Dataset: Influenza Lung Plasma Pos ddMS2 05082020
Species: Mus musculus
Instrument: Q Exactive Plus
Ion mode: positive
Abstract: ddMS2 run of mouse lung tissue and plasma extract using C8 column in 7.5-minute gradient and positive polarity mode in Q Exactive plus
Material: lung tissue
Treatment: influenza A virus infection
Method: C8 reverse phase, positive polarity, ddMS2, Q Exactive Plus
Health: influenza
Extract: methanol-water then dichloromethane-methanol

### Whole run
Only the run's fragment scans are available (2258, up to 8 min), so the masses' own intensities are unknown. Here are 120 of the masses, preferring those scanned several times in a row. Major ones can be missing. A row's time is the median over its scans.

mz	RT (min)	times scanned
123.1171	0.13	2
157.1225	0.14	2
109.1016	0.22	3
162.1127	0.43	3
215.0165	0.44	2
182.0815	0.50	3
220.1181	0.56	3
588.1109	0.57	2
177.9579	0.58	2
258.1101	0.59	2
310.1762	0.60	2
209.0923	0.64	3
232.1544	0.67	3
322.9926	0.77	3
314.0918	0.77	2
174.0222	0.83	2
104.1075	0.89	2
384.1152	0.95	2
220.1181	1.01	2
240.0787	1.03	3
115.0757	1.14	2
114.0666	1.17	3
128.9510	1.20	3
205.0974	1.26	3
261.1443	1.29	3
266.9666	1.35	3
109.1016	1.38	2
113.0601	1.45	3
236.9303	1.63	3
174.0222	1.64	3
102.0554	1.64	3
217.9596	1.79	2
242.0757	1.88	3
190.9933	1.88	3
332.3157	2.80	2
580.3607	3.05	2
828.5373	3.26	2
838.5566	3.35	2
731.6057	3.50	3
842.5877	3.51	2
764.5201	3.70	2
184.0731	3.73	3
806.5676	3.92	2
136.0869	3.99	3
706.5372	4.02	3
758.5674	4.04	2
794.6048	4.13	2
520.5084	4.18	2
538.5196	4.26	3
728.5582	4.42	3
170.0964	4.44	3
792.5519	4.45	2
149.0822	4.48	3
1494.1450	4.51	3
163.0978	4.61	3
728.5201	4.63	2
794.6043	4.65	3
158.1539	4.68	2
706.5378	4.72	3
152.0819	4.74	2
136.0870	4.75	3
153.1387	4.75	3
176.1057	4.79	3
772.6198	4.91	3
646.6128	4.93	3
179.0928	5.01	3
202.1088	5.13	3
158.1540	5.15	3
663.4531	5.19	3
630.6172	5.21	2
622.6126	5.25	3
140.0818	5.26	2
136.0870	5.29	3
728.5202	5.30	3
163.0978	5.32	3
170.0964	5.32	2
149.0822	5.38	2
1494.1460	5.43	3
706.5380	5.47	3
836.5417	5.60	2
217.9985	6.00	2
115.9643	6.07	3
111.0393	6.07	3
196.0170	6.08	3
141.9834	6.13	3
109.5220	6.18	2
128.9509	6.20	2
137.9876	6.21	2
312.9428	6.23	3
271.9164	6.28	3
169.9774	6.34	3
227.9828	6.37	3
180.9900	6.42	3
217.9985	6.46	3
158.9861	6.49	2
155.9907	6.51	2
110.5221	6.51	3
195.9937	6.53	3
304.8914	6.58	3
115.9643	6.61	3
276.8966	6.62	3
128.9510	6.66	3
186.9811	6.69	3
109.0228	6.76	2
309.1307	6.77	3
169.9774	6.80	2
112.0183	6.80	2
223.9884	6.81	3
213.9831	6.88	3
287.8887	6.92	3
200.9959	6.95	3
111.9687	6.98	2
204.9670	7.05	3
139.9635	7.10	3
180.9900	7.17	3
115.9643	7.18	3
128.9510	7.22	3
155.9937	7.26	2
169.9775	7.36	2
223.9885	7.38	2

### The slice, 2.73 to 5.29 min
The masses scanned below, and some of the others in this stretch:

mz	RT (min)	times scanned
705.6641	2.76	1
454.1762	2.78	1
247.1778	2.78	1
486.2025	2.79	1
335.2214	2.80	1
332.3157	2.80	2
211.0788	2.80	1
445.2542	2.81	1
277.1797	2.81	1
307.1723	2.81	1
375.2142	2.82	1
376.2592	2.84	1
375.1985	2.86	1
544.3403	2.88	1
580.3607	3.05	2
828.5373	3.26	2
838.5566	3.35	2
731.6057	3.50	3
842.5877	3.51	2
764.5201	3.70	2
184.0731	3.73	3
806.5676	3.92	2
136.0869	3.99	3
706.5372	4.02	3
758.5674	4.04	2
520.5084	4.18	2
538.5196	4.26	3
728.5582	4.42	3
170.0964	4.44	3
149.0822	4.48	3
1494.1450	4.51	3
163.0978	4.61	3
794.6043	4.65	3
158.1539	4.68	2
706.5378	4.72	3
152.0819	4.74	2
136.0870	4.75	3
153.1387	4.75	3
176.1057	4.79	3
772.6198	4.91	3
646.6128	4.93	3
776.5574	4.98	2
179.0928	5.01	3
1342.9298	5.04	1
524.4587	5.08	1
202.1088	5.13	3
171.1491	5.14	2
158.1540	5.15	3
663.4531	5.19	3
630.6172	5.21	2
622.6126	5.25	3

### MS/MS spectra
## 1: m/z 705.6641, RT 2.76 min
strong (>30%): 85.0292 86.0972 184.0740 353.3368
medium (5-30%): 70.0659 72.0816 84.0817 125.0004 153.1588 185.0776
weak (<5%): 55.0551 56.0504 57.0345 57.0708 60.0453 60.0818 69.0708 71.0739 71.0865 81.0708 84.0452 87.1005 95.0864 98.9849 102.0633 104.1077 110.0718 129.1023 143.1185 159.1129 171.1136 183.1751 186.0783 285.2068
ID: The ion at 353.3368 would be the monomer if this is a proton-bound dimer. By mass alone: 86.0972 C5H12N+, 85.0292 C4H5O2+, 84.0817 C5H10N+, 72.0816 C4H10N+, 70.0659 C4H8N+.

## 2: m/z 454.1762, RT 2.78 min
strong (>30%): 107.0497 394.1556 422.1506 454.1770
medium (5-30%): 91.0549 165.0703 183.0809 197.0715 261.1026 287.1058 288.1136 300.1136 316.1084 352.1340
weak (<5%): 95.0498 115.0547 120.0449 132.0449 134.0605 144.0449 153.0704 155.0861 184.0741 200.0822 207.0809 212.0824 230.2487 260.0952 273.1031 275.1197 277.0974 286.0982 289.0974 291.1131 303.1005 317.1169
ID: Ion C27H24N3O4+, likely [M+H]+ of C27H23N3O4; structure open.
Peak assignments: 91.0549 C7H7+; 107.0497 C7H7O+; 165.0703 C13H9+; 183.0809 C13H11O+; 197.0715 C12H9N2O+; 212.0824 C12H10N3O+; 261.1026 C17H13N2O+; 287.1058 C15H15N2O4+; 288.1136 C18H14N3O+; 300.1136 C19H14N3O+; 316.1084 C19H14N3O2+; 352.1340 C24H18NO2+; 394.1556 C25H20N3O2+; 422.1506 C26H20N3O3+; 454.1770 C27H24N3O4+ (precursor)
Chance of each structure for C27H23N3O4 [M+H]+: COC1(Cc2ccc(O)cc2)N=C2C(Cc3ccccc3)=NC(c3ccc(O)cc3)=CN2C1=O (in silico) (0.20); none of these (0.80)

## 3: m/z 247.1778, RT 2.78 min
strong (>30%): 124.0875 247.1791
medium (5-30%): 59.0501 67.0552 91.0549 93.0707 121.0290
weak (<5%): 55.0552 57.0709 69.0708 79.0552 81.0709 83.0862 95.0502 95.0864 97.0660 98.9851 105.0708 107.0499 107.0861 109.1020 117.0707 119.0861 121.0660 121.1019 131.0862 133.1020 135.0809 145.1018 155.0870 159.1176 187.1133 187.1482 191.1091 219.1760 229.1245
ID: [M+Na]+ of C13H24N2O, probably Dicyclohexylurea, O=C(NC1CCCCC1)NC1CCCCC1. Another ion of the same compound would help confirm this.
Peak assignments: 55.0552 C4H7+; 57.0709 C4H9+; 59.0501 C3H7O+; 67.0552 C5H7+; 69.0708 C5H9+; 79.0552 C6H7+; 81.0709 C6H9+; 91.0549 C7H7+; 93.0707 C7H9+; 95.0502 C6H7O+; 95.0864 C7H11+; 105.0708 C8H9+; 107.0499 C7H7O+; 107.0861 C8H11+; 109.1020 C8H13+; 117.0707 C9H9+; 119.0861 C9H11+; 131.0862 C10H11+; 133.1020 C10H13+; 145.1018 C11H13+; 159.1176 C12H15+; 247.1791 C13H24N2NaO+ (precursor)

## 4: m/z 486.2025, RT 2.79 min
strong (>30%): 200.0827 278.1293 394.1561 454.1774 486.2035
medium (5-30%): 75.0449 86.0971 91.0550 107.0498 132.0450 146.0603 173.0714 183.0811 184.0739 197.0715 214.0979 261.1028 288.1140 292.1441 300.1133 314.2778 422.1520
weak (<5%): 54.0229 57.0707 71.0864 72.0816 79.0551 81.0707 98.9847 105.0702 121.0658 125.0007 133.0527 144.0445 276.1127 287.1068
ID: By mass alone: 121.0658 C8H9O+, 107.0498 C7H7O+, 91.0550 C7H7+, 86.0971 C5H12N+, 81.0707 C6H9+, 75.0449 C3H7O2+, 72.0816 C4H10N+, 71.0864 C5H11+, 57.0707 C4H9+. Ranked ion formulas (unconfirmed): C28H28N3O5+ 0.27.

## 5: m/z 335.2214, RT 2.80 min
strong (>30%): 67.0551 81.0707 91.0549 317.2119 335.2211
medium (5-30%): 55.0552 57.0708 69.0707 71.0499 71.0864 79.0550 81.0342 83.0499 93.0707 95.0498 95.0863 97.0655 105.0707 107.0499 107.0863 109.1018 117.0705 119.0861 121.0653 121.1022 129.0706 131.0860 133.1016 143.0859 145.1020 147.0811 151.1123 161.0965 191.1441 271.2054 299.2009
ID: Precursor loses H2O to 317.2119. By mass alone: 145.1020 C11H13+, 143.0859 C11H11+, 133.1016 C10H13+, 131.0860 C10H11+, 129.0706 C10H9+, 121.1022 C9H13+, 119.0861 C9H11+, 117.0705 C9H9+, 109.1018 C8H13+, 107.0863 C8H11+, 107.0499 C7H7O+, 105.0707 C8H9+, 97.0655 C6H9O+, 95.0863 C7H11+, 95.0498 C6H7O+, 93.0707 C7H9+, 91.0549 C7H7+, 83.0499 C5H7O+, 81.0707 C6H9+, 81.0342 C5H5O+, 79.0550 C6H7+, 71.0864 C5H11+, 71.0499 C4H7O+, 69.0707 C5H9+, 67.0551 C5H7+, 57.0708 C4H9+, 55.0552 C4H7+.

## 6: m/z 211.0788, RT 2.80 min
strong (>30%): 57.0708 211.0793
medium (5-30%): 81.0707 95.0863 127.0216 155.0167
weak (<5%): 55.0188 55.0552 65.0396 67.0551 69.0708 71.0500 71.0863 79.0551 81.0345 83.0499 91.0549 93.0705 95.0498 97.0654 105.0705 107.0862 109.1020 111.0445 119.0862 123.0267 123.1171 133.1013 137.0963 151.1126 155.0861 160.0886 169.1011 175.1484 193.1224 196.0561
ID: Ion formula probably C11H15O2S+.
Peak assignments: 55.0552 C4H7+; 57.0708 C4H9+; 67.0551 C5H7+; 69.0708 C5H9+; 71.0863 C5H11+; 81.0707 C6H9+; 95.0863 C7H11+; 127.0216 C6H7OS+; 155.0167 C7H7O2S+; 211.0793 C11H15O2S+ (precursor)

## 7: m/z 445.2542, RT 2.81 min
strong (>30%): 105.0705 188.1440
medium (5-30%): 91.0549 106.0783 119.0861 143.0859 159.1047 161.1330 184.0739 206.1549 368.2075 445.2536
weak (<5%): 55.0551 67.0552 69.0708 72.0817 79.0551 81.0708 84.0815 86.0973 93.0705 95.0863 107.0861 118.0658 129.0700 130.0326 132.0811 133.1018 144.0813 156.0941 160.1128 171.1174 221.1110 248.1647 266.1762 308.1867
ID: By mass alone: 161.1330 C12H17+, 143.0859 C11H11+, 119.0861 C9H11+, 105.0705 C8H9+, 91.0549 C7H7+. Ranked ion formulas (unconfirmed): C21H37N2O8+ 0.41.

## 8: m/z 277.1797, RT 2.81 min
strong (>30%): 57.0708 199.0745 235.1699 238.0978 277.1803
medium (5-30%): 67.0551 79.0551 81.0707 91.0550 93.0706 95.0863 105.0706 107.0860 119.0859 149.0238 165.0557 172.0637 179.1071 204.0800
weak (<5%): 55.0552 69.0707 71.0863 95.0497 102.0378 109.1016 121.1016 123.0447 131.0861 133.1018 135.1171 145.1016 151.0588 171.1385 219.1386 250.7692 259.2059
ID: Ion formula probably C17H25O3+.
Peak assignments: 55.0552 C4H7+; 57.0708 C4H9+; 67.0551 C5H7+; 69.0707 C5H9+; 71.0863 C5H11+; 79.0551 C6H7+; 81.0707 C6H9+; 91.0550 C7H7+; 93.0706 C7H9+; 95.0497 C6H7O+; 95.0863 C7H11+; 105.0706 C8H9+; 107.0860 C8H11+; 109.1016 C8H13+; 119.0859 C9H11+; 121.1016 C9H13+; 123.0447 C7H7O2+; 131.0861 C10H11+; 133.1018 C10H13+; 135.1171 C10H15+; 145.1016 C11H13+; 149.0238 C8H5O3+; 165.0557 C9H9O3+; 171.1385 C10H19O2+; 179.1071 C11H15O2+; 219.1386 C14H19O2+; 235.1699 C15H23O2+; 277.1803 C17H25O3+ (precursor)

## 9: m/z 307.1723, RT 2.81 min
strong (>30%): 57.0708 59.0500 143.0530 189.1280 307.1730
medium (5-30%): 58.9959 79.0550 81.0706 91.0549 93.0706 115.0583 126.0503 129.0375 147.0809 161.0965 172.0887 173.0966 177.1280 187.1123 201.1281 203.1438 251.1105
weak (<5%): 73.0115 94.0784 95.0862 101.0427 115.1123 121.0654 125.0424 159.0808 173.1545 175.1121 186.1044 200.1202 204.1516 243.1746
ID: Precursor loses C4H8 to 251.1105. Ranked ion formulas (unconfirmed): C18H27O2S+ 0.87. If C18H27O2S+: fragment formulas: 251.1105 C14H19O2S+, 243.1746 C17H23O+, 203.1438 C14H19O+, 201.1281 C14H17O+, 189.1280 C13H17O+, 187.1123 C13H15O+, 177.1280 C12H17O+, 175.1121 C12H15O+, 173.1545 C10H21O2+, 173.0966 C12H13O+, 161.0965 C11H13O+, 159.0808 C11H11O+, 147.0809 C10H11O+, 143.0530 C7H11OS+, 129.0375 C6H9OS+, 125.0424 C7H9S+, 121.0654 C8H9O+, 115.1123 C7H15O+, 115.0583 C6H11S+, 101.0427 C5H9S+, 95.0862 C7H11+, 93.0706 C7H9+, 91.0549 C7H7+, 81.0706 C6H9+, 79.0550 C6H7+, 73.0115 C3H5S+, 59.0500 C3H7O+, 58.9959 C2H3S+, 57.0708 C4H9+.

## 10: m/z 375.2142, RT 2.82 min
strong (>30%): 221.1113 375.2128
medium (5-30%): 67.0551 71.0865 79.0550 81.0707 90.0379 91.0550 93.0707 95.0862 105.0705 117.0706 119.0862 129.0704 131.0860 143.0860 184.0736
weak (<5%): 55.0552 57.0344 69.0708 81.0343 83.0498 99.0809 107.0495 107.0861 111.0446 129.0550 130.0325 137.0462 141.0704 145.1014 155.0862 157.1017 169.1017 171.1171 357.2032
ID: By mass alone: 171.1171 C13H15+, 169.1017 C13H13+, 157.1017 C12H13+, 155.0862 C12H11+, 145.1014 C11H13+, 143.0860 C11H11+, 141.0704 C11H9+, 131.0860 C10H11+, 129.0704 C10H9+, 119.0862 C9H11+, 117.0706 C9H9+, 111.0446 C6H7O2+, 107.0861 C8H11+, 105.0705 C8H9+, 95.0862 C7H11+, 93.0707 C7H9+, 91.0550 C7H7+, 83.0498 C5H7O+, 81.0707 C6H9+, 81.0343 C5H5O+, 79.0550 C6H7+, 71.0865 C5H11+, 69.0708 C5H9+, 67.0551 C5H7+, 57.0344 C3H5O+, 55.0552 C4H7+.

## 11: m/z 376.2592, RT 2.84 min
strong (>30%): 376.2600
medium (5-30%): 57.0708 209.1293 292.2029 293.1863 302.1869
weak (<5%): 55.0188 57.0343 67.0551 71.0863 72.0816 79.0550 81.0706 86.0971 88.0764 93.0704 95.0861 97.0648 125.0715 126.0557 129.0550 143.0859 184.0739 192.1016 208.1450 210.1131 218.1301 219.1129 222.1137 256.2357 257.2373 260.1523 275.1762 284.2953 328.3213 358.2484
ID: [M+H]+ of C21H33N3O3, probably CC(C)(C)C(=O)Nc1cc(NC(=O)C(C)(C)C)cc(NC(=O)C(C)(C)C)c1. Class: Benzene and substituted derivatives.
Peak assignments: 57.0708 C4H9+; 81.0706 C6H9+; 86.0971 C5H12N+; 88.0764 C4H10NO+; 125.0715 C6H9N2O+; 126.0557 C6H8NO2+; 129.0550 C6H9O3+; 208.1450 C11H18N3O+; 209.1293 C11H17N2O2+; 218.1301 C12H16N3O+; 275.1762 C16H23N2O2+; 292.2029 C16H26N3O2+; 293.1863 C16H25N2O3+; 302.1869 C17H24N3O2+; 376.2600 C21H34N3O3+ (precursor)
Chance of each structure for C21H33N3O3 [M+H]+: CC(C)(C)C(=O)Nc1cc(NC(=O)C(C)(C)C)cc(NC(=O)C(C)(C)C)c1 (0.74); none of these (0.26)

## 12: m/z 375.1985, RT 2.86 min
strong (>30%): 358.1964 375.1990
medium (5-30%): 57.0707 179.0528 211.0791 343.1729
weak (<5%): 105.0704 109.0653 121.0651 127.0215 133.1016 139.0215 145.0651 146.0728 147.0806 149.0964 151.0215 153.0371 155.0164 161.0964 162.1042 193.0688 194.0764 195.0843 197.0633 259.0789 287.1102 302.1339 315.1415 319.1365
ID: Probably not a sample metabolite as such: iron adduct ion, FeC18H38NOCl+.

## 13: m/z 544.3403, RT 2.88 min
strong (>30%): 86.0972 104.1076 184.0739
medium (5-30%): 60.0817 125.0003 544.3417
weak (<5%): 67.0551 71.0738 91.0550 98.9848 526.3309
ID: Ion formula probably C26H52NNaO7P+. Another ion of the same compound would help confirm this.
Peak assignments: 60.0817 C3H10N+; 86.0972 C5H12N+; 104.1076 C5H14NO+; 544.3417 C26H52NNaO7P+ (precursor)

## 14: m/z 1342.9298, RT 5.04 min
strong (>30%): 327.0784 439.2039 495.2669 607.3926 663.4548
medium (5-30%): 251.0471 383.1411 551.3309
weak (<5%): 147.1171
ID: Ion formula probably C84H130NO8P2+. Another ion of the same compound would help confirm this.
Peak assignments: 383.1411 C15H29O7P2+

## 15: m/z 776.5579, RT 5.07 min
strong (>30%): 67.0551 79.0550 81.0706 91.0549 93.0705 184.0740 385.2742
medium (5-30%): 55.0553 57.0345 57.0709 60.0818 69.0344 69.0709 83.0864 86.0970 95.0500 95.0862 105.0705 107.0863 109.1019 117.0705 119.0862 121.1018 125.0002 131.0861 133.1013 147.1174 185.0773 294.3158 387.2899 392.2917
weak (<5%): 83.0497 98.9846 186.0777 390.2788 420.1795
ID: Ion formula probably C45H79NO7P+.
Peak assignments: 55.0553 C4H7+; 57.0345 C3H5O+; 57.0709 C4H9+; 60.0818 C3H10N+; 67.0551 C5H7+; 69.0344 C4H5O+; 69.0709 C5H9+; 79.0550 C6H7+; 81.0706 C6H9+; 83.0497 C5H7O+; 83.0864 C6H11+; 86.0970 C5H12N+; 91.0549 C7H7+; 93.0705 C7H9+; 95.0500 C6H7O+; 95.0862 C7H11+; 98.9846 H4O4P+; 105.0705 C8H9+; 107.0863 C8H11+; 109.1019 C8H13+; 117.0705 C9H9+; 119.0862 C9H11+; 121.1018 C9H13+; 125.0002 C2H6O4P+; 131.0861 C10H11+; 133.1013 C10H13+; 147.1174 C11H15+; 184.0740 C5H15NO4P+; 387.2899 C25H39O3+; 390.2788 C20H41NO4P+

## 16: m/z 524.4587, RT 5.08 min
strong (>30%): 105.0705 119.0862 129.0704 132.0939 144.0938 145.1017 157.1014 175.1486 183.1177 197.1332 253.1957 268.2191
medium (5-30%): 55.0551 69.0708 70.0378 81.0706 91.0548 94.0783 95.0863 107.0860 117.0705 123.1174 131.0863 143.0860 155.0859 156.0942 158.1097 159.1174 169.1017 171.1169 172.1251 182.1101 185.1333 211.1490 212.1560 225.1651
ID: By mass alone: 169.1017 C13H13+, 159.1174 C12H15+, 157.1014 C12H13+, 155.0859 C12H11+, 145.1017 C11H13+, 143.0860 C11H11+, 131.0863 C10H11+, 129.0704 C10H9+, 123.1174 C9H15+, 119.0862 C9H11+, 117.0705 C9H9+, 107.0860 C8H11+, 105.0705 C8H9+, 95.0863 C7H11+, 91.0548 C7H7+, 81.0706 C6H9+, 69.0708 C5H9+, 55.0551 C4H7+. Ranked ion formulas (unconfirmed): C32H63NO2P+ 0.10.

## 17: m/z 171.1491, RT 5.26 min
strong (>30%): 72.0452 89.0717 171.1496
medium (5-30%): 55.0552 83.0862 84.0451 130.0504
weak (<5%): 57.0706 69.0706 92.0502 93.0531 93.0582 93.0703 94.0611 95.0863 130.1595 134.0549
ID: Tentatively 3-Cyclohexyl-1,1-dimethylurea, CN(C)C(=O)NC1CCCCC1 (C9H18N2O, [M+H]+).
Peak assignments: 55.0552 C4H7+; 69.0706 C5H9+; 72.0452 C3H6NO+; 83.0862 C6H11+; 84.0451 C4H6NO+; 89.0717 C3H9N2O+; 92.0502 C6H6N+; 93.0703 C7H9+; 171.1496 C9H19N2O+ (precursor)
Chance of each structure for C9H18N2O [M+H]+: 3-Cyclohexyl-1,1-dimethylurea, CN(C)C(=O)NC1CCCCC1 (0.54); none of these (0.46)

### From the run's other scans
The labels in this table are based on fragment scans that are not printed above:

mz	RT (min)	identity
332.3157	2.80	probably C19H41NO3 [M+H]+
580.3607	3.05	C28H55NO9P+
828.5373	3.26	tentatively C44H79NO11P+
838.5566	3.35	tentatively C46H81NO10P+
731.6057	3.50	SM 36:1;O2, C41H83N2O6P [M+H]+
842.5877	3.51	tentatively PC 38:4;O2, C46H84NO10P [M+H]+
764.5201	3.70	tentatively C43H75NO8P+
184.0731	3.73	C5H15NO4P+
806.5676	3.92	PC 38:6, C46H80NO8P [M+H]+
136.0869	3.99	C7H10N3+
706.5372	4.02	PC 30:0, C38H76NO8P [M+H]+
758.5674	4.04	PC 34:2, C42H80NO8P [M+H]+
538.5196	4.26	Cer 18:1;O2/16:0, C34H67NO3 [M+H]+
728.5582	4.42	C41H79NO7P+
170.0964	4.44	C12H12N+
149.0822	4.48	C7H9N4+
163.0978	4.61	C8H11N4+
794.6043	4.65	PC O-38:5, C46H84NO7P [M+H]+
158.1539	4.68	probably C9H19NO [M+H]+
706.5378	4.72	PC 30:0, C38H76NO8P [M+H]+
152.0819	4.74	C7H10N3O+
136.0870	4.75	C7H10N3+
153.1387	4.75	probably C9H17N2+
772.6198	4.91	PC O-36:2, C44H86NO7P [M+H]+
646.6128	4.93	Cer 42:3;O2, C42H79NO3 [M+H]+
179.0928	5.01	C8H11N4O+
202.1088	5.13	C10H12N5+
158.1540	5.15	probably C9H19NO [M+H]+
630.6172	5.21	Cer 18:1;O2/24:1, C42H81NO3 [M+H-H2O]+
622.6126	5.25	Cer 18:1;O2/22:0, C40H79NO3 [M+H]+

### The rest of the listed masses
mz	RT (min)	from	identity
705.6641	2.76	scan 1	unlabelled
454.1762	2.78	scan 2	probably C27H23N3O4 [M+H]+
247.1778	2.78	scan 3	likely Dicyclohexylurea, C13H24N2O [M+Na]+, usually a lab contaminant
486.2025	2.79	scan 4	unlabelled
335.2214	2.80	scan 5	unlabelled
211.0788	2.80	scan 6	tentatively C11H15O2S+
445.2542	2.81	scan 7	unlabelled
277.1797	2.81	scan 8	tentatively C17H25O3+
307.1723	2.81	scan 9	unlabelled
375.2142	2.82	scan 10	unlabelled
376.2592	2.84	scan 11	likely CC(C)(C)C(=O)Nc1cc(NC(=O)C(C)(C)C)cc(NC(=O)C(C)(C)C)c1, C21H33N3O3 [M+H]+, usually a lab contaminant
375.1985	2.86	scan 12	probably an iron adduct ion
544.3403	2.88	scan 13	tentatively C26H52NNaO7P+
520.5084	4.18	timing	probably [M+H-H2O]+ of the molecule that gives 538.5196 (Cer 18:1;O2/16:0)
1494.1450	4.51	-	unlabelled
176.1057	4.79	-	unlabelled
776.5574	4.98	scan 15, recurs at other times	tentatively C45H79NO7P+ (perhaps background, or a peak's tail)
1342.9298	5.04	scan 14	tentatively C84H130NO8P2+
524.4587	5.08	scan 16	unlabelled
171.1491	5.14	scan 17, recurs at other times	tentatively 3-Cyclohexyl-1,1-dimethylurea, C9H18N2O [M+H]+ (perhaps background, or a peak's tail)
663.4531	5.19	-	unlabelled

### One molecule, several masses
- At 4.26 min, 2 masses probably come from one molecule, Cer 18:1;O2/16:0 (C34H67NO3): 538.5196 [M+H]+ and 520.5084 [M+H-H2O]+.